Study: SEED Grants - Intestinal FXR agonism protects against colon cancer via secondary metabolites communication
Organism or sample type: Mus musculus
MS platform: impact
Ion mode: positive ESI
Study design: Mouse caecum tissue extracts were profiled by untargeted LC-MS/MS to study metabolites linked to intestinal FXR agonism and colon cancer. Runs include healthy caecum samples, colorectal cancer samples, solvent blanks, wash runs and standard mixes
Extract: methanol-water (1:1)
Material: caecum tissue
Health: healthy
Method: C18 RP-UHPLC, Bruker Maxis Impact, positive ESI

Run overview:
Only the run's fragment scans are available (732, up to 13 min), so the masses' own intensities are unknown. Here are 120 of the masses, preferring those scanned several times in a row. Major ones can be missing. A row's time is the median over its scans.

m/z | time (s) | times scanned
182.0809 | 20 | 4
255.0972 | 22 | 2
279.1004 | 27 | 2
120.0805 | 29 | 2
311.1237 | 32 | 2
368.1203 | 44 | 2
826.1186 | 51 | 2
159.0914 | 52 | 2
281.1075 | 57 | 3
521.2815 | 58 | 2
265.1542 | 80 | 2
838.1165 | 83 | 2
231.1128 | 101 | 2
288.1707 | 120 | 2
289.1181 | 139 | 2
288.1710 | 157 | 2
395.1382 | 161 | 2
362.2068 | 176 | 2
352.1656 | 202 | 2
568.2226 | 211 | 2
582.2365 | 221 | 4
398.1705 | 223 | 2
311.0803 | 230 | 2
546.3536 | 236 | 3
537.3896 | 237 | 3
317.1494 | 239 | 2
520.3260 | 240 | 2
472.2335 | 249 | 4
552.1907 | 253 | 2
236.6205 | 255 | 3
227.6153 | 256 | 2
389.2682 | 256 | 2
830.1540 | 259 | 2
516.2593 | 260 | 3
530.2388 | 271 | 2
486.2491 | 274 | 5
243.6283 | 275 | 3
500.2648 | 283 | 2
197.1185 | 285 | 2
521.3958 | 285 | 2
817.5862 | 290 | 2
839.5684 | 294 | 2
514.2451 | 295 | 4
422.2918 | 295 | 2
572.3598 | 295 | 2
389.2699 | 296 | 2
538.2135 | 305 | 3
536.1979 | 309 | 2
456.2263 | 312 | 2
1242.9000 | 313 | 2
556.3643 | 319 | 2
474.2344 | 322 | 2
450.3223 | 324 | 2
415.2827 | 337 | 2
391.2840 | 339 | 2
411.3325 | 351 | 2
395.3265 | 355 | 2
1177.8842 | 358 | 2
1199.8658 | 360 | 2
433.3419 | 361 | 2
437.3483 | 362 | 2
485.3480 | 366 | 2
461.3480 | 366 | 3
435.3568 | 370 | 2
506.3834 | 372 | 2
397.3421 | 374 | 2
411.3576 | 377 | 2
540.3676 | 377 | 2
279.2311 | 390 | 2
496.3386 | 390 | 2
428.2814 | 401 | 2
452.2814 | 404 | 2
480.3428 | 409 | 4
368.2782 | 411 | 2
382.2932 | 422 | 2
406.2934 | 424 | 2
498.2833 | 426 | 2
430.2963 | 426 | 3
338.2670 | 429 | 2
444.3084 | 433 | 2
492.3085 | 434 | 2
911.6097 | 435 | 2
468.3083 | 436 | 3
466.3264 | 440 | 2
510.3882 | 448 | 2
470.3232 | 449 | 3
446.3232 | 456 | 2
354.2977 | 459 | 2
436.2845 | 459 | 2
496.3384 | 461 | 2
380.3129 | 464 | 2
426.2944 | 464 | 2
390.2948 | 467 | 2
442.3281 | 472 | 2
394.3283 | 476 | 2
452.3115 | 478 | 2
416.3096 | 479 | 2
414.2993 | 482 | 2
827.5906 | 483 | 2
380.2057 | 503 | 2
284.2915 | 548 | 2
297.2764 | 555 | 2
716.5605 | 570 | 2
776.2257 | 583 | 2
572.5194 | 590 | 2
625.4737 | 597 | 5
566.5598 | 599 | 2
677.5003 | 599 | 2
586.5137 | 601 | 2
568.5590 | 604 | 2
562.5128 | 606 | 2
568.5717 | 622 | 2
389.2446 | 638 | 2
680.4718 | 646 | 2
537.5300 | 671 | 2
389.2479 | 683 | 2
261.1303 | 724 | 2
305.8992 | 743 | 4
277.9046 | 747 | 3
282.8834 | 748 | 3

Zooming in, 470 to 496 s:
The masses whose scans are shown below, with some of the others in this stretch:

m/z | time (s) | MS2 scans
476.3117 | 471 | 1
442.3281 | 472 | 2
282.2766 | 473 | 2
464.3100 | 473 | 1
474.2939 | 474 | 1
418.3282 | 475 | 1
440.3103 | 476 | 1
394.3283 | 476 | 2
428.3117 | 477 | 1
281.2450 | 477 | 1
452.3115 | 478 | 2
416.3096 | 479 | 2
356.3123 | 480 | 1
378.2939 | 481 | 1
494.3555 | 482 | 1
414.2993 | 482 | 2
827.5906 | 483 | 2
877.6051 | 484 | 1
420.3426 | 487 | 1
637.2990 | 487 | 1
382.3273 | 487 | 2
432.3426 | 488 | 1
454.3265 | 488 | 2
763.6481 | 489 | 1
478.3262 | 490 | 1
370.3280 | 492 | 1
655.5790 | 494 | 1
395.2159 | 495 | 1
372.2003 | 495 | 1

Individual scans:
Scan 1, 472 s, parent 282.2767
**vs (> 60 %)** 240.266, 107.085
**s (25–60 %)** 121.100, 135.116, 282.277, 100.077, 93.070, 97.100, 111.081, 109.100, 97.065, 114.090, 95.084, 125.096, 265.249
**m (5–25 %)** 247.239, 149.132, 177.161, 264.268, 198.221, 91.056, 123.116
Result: Ion C18H36NO+, likely [M+H]+ of C18H35NO; structure open. Class: Fatty Acyls.
Peaks:
- m/z 282.277 precursor
- m/z 265.249 C18H33O+ (loss of NH3)
- m/z 264.268 C18H34N+ (loss of H2O)
- m/z 247.239 C18H31+ (loss of H2O + NH3)
- m/z 240.266 C16H34N+ (loss of C2H2O)
- m/z 198.221 C13H28N+ (loss of C5H8O)
- m/z 149.132 C11H17+
- m/z 135.116 C10H15+
- m/z 125.096 C8H13O+ (loss of C10H23N)
- m/z 123.116 C9H15+ (loss of C9H21NO)
- m/z 121.100 C9H13+
- m/z 114.090 C6H12NO+ (loss of C12H24)
- m/z 111.081 C7H11O+ (loss of C11H25N)
- m/z 109.100 C8H13+ (loss of C10H23NO)
- m/z 107.085 C8H11+
- m/z 100.077 C5H10NO+ (loss of C13H26)
- m/z 97.100 C7H13+ (loss of C11H23NO)
- m/z 97.065 C6H9O+ (loss of C12H27N)
- m/z 95.084 C7H11+ (loss of C11H25NO)
- m/z 93.070 C7H9+
- m/z 91.056 C7H7+

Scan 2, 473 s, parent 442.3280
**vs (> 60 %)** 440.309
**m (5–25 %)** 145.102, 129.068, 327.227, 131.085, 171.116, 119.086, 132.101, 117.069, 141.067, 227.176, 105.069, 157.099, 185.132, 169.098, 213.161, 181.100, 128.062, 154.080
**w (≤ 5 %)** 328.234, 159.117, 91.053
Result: Tentative composition C28H44NO3+.

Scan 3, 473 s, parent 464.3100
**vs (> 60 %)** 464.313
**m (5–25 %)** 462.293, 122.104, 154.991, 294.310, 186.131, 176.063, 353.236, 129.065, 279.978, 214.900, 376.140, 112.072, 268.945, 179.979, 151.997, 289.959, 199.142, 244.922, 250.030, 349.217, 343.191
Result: Tentative composition C28H43NNaO3+. This ion alone may not settle the call.

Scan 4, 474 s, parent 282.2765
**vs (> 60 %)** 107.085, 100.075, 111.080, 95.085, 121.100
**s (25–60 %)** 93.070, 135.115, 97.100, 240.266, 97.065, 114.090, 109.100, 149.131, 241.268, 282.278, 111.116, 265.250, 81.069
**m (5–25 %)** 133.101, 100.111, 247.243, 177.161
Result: Ion C18H36NO+, likely [M+H]+ of C18H35NO; structure open. Class: Fatty Acyls.
Peaks:
- m/z 282.278 precursor
- m/z 265.250 C18H33O+ (loss of NH3)
- m/z 247.243 C18H31+ (loss of H2O + NH3)
- m/z 240.266 C16H34N+ (loss of C2H2O)
- m/z 149.131 C11H17+
- m/z 135.115 C10H15+
- m/z 133.101 C10H13+
- m/z 121.100 C9H13+
- m/z 114.090 C6H12NO+ (loss of C12H24)
- m/z 111.116 C8H15+ (loss of C10H21NO)
- m/z 111.080 C7H11O+ (loss of C11H25N)
- m/z 109.100 C8H13+ (loss of C10H23NO)
- m/z 107.085 C8H11+
- m/z 100.111 C6H14N+ (loss of C12H22O)
- m/z 100.075 C5H10NO+ (loss of C13H26)
- m/z 97.100 C7H13+ (loss of C11H23NO)
- m/z 97.065 C6H9O+ (loss of C12H27N)
- m/z 95.085 C7H11+ (loss of C11H25NO)
- m/z 93.070 C7H9+
- m/z 81.069 C6H9+

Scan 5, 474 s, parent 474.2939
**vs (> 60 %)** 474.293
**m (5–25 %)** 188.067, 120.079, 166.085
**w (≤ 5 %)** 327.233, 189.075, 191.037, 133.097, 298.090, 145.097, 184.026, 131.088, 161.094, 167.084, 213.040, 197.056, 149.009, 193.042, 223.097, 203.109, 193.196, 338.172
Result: Probably FA 20:4 amide of phenylalanine, C29H41NO3, as [M+Na]+. This ion alone may not settle the call.
Peaks:
- m/z 474.293 precursor
- m/z 327.233 C22H31O2+ (loss of C7H10NNaO)
- m/z 197.056 C11H10NaO2+
- m/z 193.196 C14H25+
- m/z 188.067 C9H11NNaO2+

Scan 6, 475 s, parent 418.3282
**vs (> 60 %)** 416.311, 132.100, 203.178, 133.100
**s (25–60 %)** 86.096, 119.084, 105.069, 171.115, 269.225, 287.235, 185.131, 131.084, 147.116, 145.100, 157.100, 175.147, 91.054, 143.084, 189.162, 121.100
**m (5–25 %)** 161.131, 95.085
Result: Probably FA 20:4 amide of leucine, C26H43NO3, as [M+H]+.
Peaks:
- m/z 287.235 C20H31O+ (loss of C6H13NO2)
- m/z 269.225 C20H29+ (loss of C6H15NO3)
- m/z 203.178 C15H23+
- m/z 189.162 C14H21+
- m/z 185.131 C14H17+
- m/z 175.147 C13H19+
- m/z 171.115 C13H15+
- m/z 161.131 C12H17+
- m/z 157.100 C12H13+
- m/z 147.116 C11H15+
- m/z 145.100 C11H13+
- m/z 143.084 C11H11+
- m/z 133.100 C10H13+
- m/z 132.100 C6H14NO2+
- m/z 131.084 C10H11+
- m/z 121.100 C9H13+
- m/z 119.084 C9H11+
- m/z 105.069 C8H9+
- m/z 95.085 C7H11+
- m/z 91.054 C7H7+
- m/z 86.096 C5H12N+

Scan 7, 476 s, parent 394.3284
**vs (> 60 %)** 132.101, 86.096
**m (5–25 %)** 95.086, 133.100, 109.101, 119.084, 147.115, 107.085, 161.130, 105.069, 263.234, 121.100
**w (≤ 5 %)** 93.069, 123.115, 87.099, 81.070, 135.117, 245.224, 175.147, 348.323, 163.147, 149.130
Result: C24H43NO3, seen as [M+H]+: FA 18:2 amide of leucine. The chain is known only by its carbons and double bonds. Belongs to N-acyl amide.
Peaks:
- m/z 348.323 C23H42NO+ (loss of CH2O2)
- m/z 263.234 C18H31O+ (loss of C6H13NO2)
- m/z 245.224 C18H29+ (loss of C6H15NO3)
- m/z 175.147 C13H19+
- m/z 163.147 C12H19+
- m/z 147.115 C11H15+
- m/z 135.117 C10H15+
- m/z 133.100 C10H13+
- m/z 132.101 C6H14NO2+
- m/z 123.115 C9H15+
- m/z 121.100 C9H13+
- m/z 119.084 C9H11+
- m/z 109.101 C8H13+
- m/z 107.085 C8H11+
- m/z 105.069 C8H9+
- m/z 95.086 C7H11+
- m/z 93.069 C7H9+
- m/z 86.096 C5H12N+
- m/z 81.070 C6H9+

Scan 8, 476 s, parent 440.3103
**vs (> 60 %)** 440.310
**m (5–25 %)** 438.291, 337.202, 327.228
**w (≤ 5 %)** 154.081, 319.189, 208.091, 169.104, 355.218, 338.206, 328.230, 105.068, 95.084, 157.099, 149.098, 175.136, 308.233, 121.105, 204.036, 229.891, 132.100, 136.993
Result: Comes out with scan 6, and together they fit one molecule, C26H43NO3, as [M+H]+ there and [M+Na]+ here. That would make the ion C26H43NNaO3+.

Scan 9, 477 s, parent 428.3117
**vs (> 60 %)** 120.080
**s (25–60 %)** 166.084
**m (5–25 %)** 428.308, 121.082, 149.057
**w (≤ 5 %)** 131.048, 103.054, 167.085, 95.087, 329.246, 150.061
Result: Tentatively the lipid FA 18:2 amide of phenylalanine (C27H41NO3, [M+H]+).
Peaks:
- m/z 166.084 C9H12NO2+
- m/z 149.057 C9H9O2+
- m/z 131.048 C9H7O+
- m/z 120.080 C8H10N+

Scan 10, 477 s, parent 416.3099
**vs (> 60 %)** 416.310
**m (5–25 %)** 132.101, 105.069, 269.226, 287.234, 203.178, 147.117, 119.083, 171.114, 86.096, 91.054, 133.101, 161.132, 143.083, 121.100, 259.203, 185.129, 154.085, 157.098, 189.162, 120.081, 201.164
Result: Comes out with scan 7, and together they fit one molecule, C24H43NO3, as [M+H]+ there and [M+Na]+ here. Tentatively the lipid FA 18:2 amide of leucine (C24H43NO3, [M+Na]+). This ion alone may not settle the call.
Peaks:
- m/z 416.310 precursor
- m/z 201.164 C15H21+
- m/z 161.132 C12H17+
- m/z 147.117 C11H15+
- m/z 133.101 C10H13+
- m/z 132.101 C6H14NO2+
- m/z 120.081 C8H10N+
- m/z 105.069 C8H9+
- m/z 91.054 C7H7+
- m/z 86.096 C5H12N+

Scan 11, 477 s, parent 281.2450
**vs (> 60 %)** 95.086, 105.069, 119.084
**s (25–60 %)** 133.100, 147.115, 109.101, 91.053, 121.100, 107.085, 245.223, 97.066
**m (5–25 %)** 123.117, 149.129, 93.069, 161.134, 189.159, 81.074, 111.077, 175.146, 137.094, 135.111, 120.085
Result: The ion is C18H33O2+. This scan alone may not settle the call.
Peaks:
- m/z 245.223 C18H29+ (loss of 2 H2O)
- m/z 147.115 C11H15+
- m/z 137.094 C9H13O+ (loss of C9H20O)
- m/z 133.100 C10H13+
- m/z 123.117 C9H15+ (loss of C9H18O2)
- m/z 121.100 C9H13+ (loss of C9H20O2)
- m/z 119.084 C9H11+
- m/z 109.101 C8H13+ (loss of C10H20O2)
- m/z 107.085 C8H11+ (loss of C10H22O2)
- m/z 105.069 C8H9+
- m/z 97.066 C6H9O+ (loss of C12H24O)
- m/z 95.086 C7H11+ (loss of C11H22O2)
- m/z 93.069 C7H9+ (loss of C11H24O2)
- m/z 91.053 C7H7+

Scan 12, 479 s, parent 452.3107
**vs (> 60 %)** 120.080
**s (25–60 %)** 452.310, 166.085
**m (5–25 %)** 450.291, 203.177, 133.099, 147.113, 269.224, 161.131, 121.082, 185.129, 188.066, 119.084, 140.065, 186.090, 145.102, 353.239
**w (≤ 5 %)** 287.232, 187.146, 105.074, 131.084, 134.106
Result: Appears at about the same time as scan 5, and the two masses fit one molecule, C29H41NO3, as [M+Na]+ there and [M+H]+ here. Tentatively the lipid FA 20:4 amide of phenylalanine (C29H41NO3, [M+H]+). This scan alone may not settle the call.
Peaks:
- m/z 452.310 precursor
- m/z 269.224 C20H29+ (loss of C9H13NO3)
- m/z 203.177 C15H23+
- m/z 187.146 C14H19+
- m/z 186.090 C12H12NO+
- m/z 166.085 C9H12NO2+
- m/z 161.131 C12H17+
- m/z 145.102 C11H13+
- m/z 131.084 C10H11+
- m/z 120.080 C8H10N+
- m/z 119.084 C9H11+

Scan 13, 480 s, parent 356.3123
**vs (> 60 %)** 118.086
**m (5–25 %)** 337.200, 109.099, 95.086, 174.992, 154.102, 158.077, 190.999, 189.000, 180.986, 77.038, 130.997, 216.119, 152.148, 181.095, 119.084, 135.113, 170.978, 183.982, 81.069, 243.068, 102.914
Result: [M+H]+ of C21H41NO3; probably N-Palmitoyl valine, CCCCCCCCCCCCCCCC(=O)NC(C(=O)O)C(C)C or a near isomer. Class: Carboxylic acids and derivatives.
Possible structures for C21H41NO3 [M+H]+ (probability):
- 23% N-Palmitoyl valine, CCCCCCCCCCCCCCCC(=O)NC(C(=O)O)C(C)C
- 77% something else
Peaks:
- m/z 119.084 C9H11+
- m/z 118.086 C5H12NO2+
- m/z 109.099 C8H13+
- m/z 95.086 C7H11+
- m/z 81.069 C6H9+
- m/z 77.038 C6H5+

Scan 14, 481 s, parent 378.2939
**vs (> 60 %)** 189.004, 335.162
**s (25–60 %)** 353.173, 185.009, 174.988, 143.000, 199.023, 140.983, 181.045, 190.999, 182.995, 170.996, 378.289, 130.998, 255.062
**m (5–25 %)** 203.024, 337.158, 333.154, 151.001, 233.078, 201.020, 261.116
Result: Comes out with scan 13, and the two masses fit one molecule, C21H41NO3, as [M+H]+ there and [M+Na]+ here. That would make the ion C21H41NNaO3+.

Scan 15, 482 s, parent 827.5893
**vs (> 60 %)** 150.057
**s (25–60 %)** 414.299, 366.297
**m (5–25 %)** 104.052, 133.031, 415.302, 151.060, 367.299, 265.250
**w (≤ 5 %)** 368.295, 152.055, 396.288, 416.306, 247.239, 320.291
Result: Tentative composition C46H87N2O6S2+. This ion alone may not settle the call.
Peaks:
- m/z 366.297 C22H40NO3+
- m/z 265.250 C18H33O+
- m/z 150.057 C5H12NO2S+
- m/z 133.031 C5H9O2S+
- m/z 104.052 C4H10NS+

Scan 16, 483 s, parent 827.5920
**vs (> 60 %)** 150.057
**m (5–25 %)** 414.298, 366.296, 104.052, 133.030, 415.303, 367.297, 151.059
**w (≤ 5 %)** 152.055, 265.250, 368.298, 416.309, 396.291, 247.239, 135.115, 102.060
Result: Tentatively the lipid FA 18:1 amide of methionine (C23H43NO3S, [2M+H]+). This ion alone may not settle the call.
Peaks:
- m/z 366.296 C22H40NO3+
- m/z 265.250 C18H33O+
- m/z 150.057 C5H12NO2S+
- m/z 133.030 C5H9O2S+
- m/z 104.052 C4H10NS+

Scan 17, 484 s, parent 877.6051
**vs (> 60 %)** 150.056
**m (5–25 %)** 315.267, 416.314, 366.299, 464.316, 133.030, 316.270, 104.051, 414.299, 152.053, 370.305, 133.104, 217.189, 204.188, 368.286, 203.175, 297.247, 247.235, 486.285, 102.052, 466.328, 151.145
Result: Tentative composition C54H82N2NaO6+. This ion alone may not settle the call.
Peaks:
- m/z 297.247 C15H34N2NaO2+
- m/z 247.235 C13H31N2O2+
- m/z 217.189 C11H25N2O2+
- m/z 150.056 C8H8NO2+
- m/z 133.030 C8H5O2+

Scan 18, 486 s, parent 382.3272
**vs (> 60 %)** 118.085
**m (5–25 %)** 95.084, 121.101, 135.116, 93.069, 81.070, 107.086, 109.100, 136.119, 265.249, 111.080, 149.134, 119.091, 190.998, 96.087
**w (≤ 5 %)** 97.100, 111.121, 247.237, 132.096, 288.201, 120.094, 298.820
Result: Tentatively the lipid FA 18:1 amide of norvaline (C23H43NO3, [M+H]+).
Peaks:
- m/z 265.249 C18H33O+ (loss of C5H11NO2)
- m/z 149.134 C11H17+
- m/z 135.116 C10H15+
- m/z 121.101 C9H13+
- m/z 118.085 C5H12NO2+
- m/z 111.080 C7H11O+
- m/z 109.100 C8H13+
- m/z 107.086 C8H11+
- m/z 97.100 C7H13+
- m/z 95.084 C7H11+
- m/z 93.069 C7H9+
- m/z 81.070 C6H9+

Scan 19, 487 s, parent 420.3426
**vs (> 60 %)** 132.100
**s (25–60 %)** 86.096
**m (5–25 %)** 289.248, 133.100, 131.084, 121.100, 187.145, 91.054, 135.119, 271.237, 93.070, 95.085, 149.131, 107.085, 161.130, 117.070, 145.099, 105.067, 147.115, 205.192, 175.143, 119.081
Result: Ion C26H46NO3+, likely [M+H]+ of C26H45NO3; structure open. This scan alone may not settle the call.
Peaks:
- m/z 205.192 C15H25+
- m/z 161.130 C12H17+
- m/z 149.131 C11H17+
- m/z 147.115 C11H15+
- m/z 132.100 C6H14NO2+
- m/z 131.084 C10H11+
- m/z 121.100 C9H13+
- m/z 117.070 C9H9+
- m/z 107.085 C8H11+
- m/z 95.085 C7H11+
- m/z 93.070 C7H9+
- m/z 91.054 C7H7+
- m/z 86.096 C5H12N+

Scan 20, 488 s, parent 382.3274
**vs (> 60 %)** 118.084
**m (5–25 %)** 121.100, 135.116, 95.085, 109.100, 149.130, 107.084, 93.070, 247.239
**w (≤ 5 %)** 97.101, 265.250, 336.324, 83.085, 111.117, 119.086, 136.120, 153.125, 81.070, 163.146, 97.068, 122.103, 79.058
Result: Tentatively the lipid FA 18:1 amide of norvaline (C23H43NO3, [M+H]+).
Peaks:
- m/z 336.324 C22H42NO+ (loss of CH2O2)
- m/z 265.250 C18H33O+ (loss of C5H11NO2)
- m/z 247.239 C18H31+ (loss of C5H13NO3)
- m/z 135.116 C10H15+
- m/z 121.100 C9H13+
- m/z 118.084 C5H12NO2+
- m/z 109.100 C8H13+
- m/z 107.084 C8H11+
- m/z 97.101 C7H13+
- m/z 95.085 C7H11+
- m/z 93.070 C7H9+

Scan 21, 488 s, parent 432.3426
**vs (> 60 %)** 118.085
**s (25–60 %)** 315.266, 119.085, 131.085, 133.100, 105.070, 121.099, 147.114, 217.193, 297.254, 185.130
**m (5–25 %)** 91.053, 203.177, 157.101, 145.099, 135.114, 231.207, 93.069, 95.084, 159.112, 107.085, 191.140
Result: Tentatively the lipid FA 22:4 amide of valine (C27H45NO3, [M+H]+).
Peaks:
- m/z 315.266 C22H35O+ (loss of C5H11NO2)
- m/z 297.254 C22H33+ (loss of C5H13NO3)
- m/z 231.207 C17H27+
- m/z 217.193 C16H25+
- m/z 203.177 C15H23+
- m/z 191.140 C13H19O+
- m/z 157.101 C12H13+
- m/z 145.099 C11H13+
- m/z 133.100 C10H13+
- m/z 131.085 C10H11+
- m/z 119.085 C9H11+
- m/z 118.085 C5H12NO2+
- m/z 107.085 C8H11+
- m/z 105.070 C8H9+
- m/z 95.084 C7H11+
- m/z 93.069 C7H9+
- m/z 91.053 C7H7+

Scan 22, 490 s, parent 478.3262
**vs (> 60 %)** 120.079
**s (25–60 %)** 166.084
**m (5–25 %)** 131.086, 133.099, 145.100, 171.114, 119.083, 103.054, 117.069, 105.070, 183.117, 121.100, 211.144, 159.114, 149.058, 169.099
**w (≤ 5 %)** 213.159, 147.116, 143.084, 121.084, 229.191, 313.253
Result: Tentatively the lipid FA 22:5 amide of phenylalanine (C31H43NO3, [M+H]+).
Peaks:
- m/z 183.117 C14H15+
- m/z 169.099 C13H13+
- m/z 149.058 C9H9O2+
- m/z 147.116 C11H15+
- m/z 145.100 C11H13+
- m/z 143.084 C11H11+
- m/z 133.099 C10H13+
- m/z 131.086 C10H11+
- m/z 121.100 C9H13+
- m/z 120.079 C8H10N+
- m/z 119.083 C9H11+
- m/z 117.069 C9H9+
- m/z 105.070 C8H9+
- m/z 103.054 C8H7+

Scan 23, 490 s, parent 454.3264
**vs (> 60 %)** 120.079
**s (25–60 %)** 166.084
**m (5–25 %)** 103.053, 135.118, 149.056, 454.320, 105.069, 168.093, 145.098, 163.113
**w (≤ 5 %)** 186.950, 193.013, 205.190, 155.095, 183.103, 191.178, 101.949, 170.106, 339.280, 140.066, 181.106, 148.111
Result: Comes out with scan 21, and the two masses fit one molecule, C27H45NO3, as [M+H]+ there and [M+Na]+ here. Without that clue: Ion C29H44NO3+, likely [M+H]+ of C29H43NO3; structure open. This scan alone may not settle the call.
Peaks:
- m/z 191.178 C14H23+
- m/z 183.103 C10H15O3+
- m/z 163.113 C11H15O+
- m/z 135.118 C10H15+
- m/z 120.079 C8H10N+
- m/z 105.069 C8H9+
- m/z 103.053 C8H7+

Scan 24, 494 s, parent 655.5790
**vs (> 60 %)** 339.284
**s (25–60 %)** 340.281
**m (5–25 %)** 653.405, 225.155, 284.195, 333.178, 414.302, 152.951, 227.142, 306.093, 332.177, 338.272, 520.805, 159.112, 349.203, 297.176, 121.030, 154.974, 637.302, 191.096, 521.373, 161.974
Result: Tentative composition C38H80NaO6+. This scan alone may not settle the call.

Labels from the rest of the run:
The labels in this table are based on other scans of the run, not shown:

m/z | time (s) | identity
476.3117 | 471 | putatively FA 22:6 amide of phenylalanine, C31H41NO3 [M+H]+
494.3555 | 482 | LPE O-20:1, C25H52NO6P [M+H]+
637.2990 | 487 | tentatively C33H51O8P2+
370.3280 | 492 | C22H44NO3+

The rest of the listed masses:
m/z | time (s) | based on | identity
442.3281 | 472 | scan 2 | tentatively C28H44NO3+
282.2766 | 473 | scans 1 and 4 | probably C18H35NO [M+H]+
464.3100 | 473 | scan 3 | tentatively C28H43NNaO3+
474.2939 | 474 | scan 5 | likely FA 20:4 amide of phenylalanine, C29H41NO3 [M+Na]+
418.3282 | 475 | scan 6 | likely FA 20:4 amide of leucine, C26H43NO3 [M+H]+
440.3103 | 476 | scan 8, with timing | probably [M+Na]+ of the molecule that gives 418.3282 (likely FA 20:4 amide of leucine)
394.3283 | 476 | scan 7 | putatively FA 18:2 amide of leucine, C24H43NO3 [M+H]+
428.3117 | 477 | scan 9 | tentatively FA 18:2 amide of phenylalanine, C27H41NO3 [M+H]+
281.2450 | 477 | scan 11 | probably C18H33O2+
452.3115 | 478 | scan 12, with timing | probably [M+H]+ of the molecule that gives 474.2939 (likely FA 20:4 amide of phenylalanine)
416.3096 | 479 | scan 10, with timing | probably [M+Na]+ of the molecule that gives 394.3283 (putatively FA 18:2 amide of leucine)
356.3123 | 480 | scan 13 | likely N-Palmitoyl valine or an isomer, C21H41NO3 [M+H]+
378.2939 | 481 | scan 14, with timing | probably [M+Na]+ of the molecule that gives 356.3123 (likely N-Palmitoyl valine or an isomer)
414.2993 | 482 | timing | probably [M+H]+ of the molecule that gives 827.5906 (tentatively FA 18:1 amide of methionine)
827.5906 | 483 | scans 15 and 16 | tentatively FA 18:1 amide of methionine, C23H43NO3S [2M+H]+
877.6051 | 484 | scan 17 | tentatively C54H82N2NaO6+
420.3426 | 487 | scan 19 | probably C26H45NO3 [M+H]+
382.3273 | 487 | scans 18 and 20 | tentatively FA 18:1 amide of norvaline, C23H43NO3 [M+H]+
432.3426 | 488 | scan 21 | tentatively FA 22:4 amide of valine, C27H45NO3 [M+H]+
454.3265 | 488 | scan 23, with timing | probably C29H43NO3 [M+H]+, though it may just be [M+Na]+ of the molecule that gives 432.3426 (tentatively FA 22:4 amide of valine)
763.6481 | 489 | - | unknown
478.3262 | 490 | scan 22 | tentatively FA 22:5 amide of phenylalanine, C31H43NO3 [M+H]+
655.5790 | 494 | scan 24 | tentatively C38H80NaO6+
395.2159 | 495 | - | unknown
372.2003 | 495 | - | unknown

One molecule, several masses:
- At 474 s, 2 masses probably come from one molecule, likely FA 20:4 amide of phenylalanine (C29H41NO3): 474.2939 [M+Na]+ and 452.3115 [M+H]+.
- At 475 s, 2 masses probably come from one molecule, likely FA 20:4 amide of leucine (C26H43NO3): 418.3282 [M+H]+ and 440.3103 [M+Na]+.
- At 476 s, 2 masses probably come from one molecule, putatively FA 18:2 amide of leucine (C24H43NO3): 394.3283 [M+H]+ and 416.3096 [M+Na]+.
- At 480 s, 2 masses probably come from one molecule, likely N-Palmitoyl valine or an isomer (C21H41NO3): 356.3123 [M+H]+ and 378.2939 [M+Na]+.
- At 483 s, 2 masses probably come from one molecule, tentatively FA 18:1 amide of methionine (C23H43NO3S): 827.5906 [2M+H]+ and 414.2993 [M+H]+.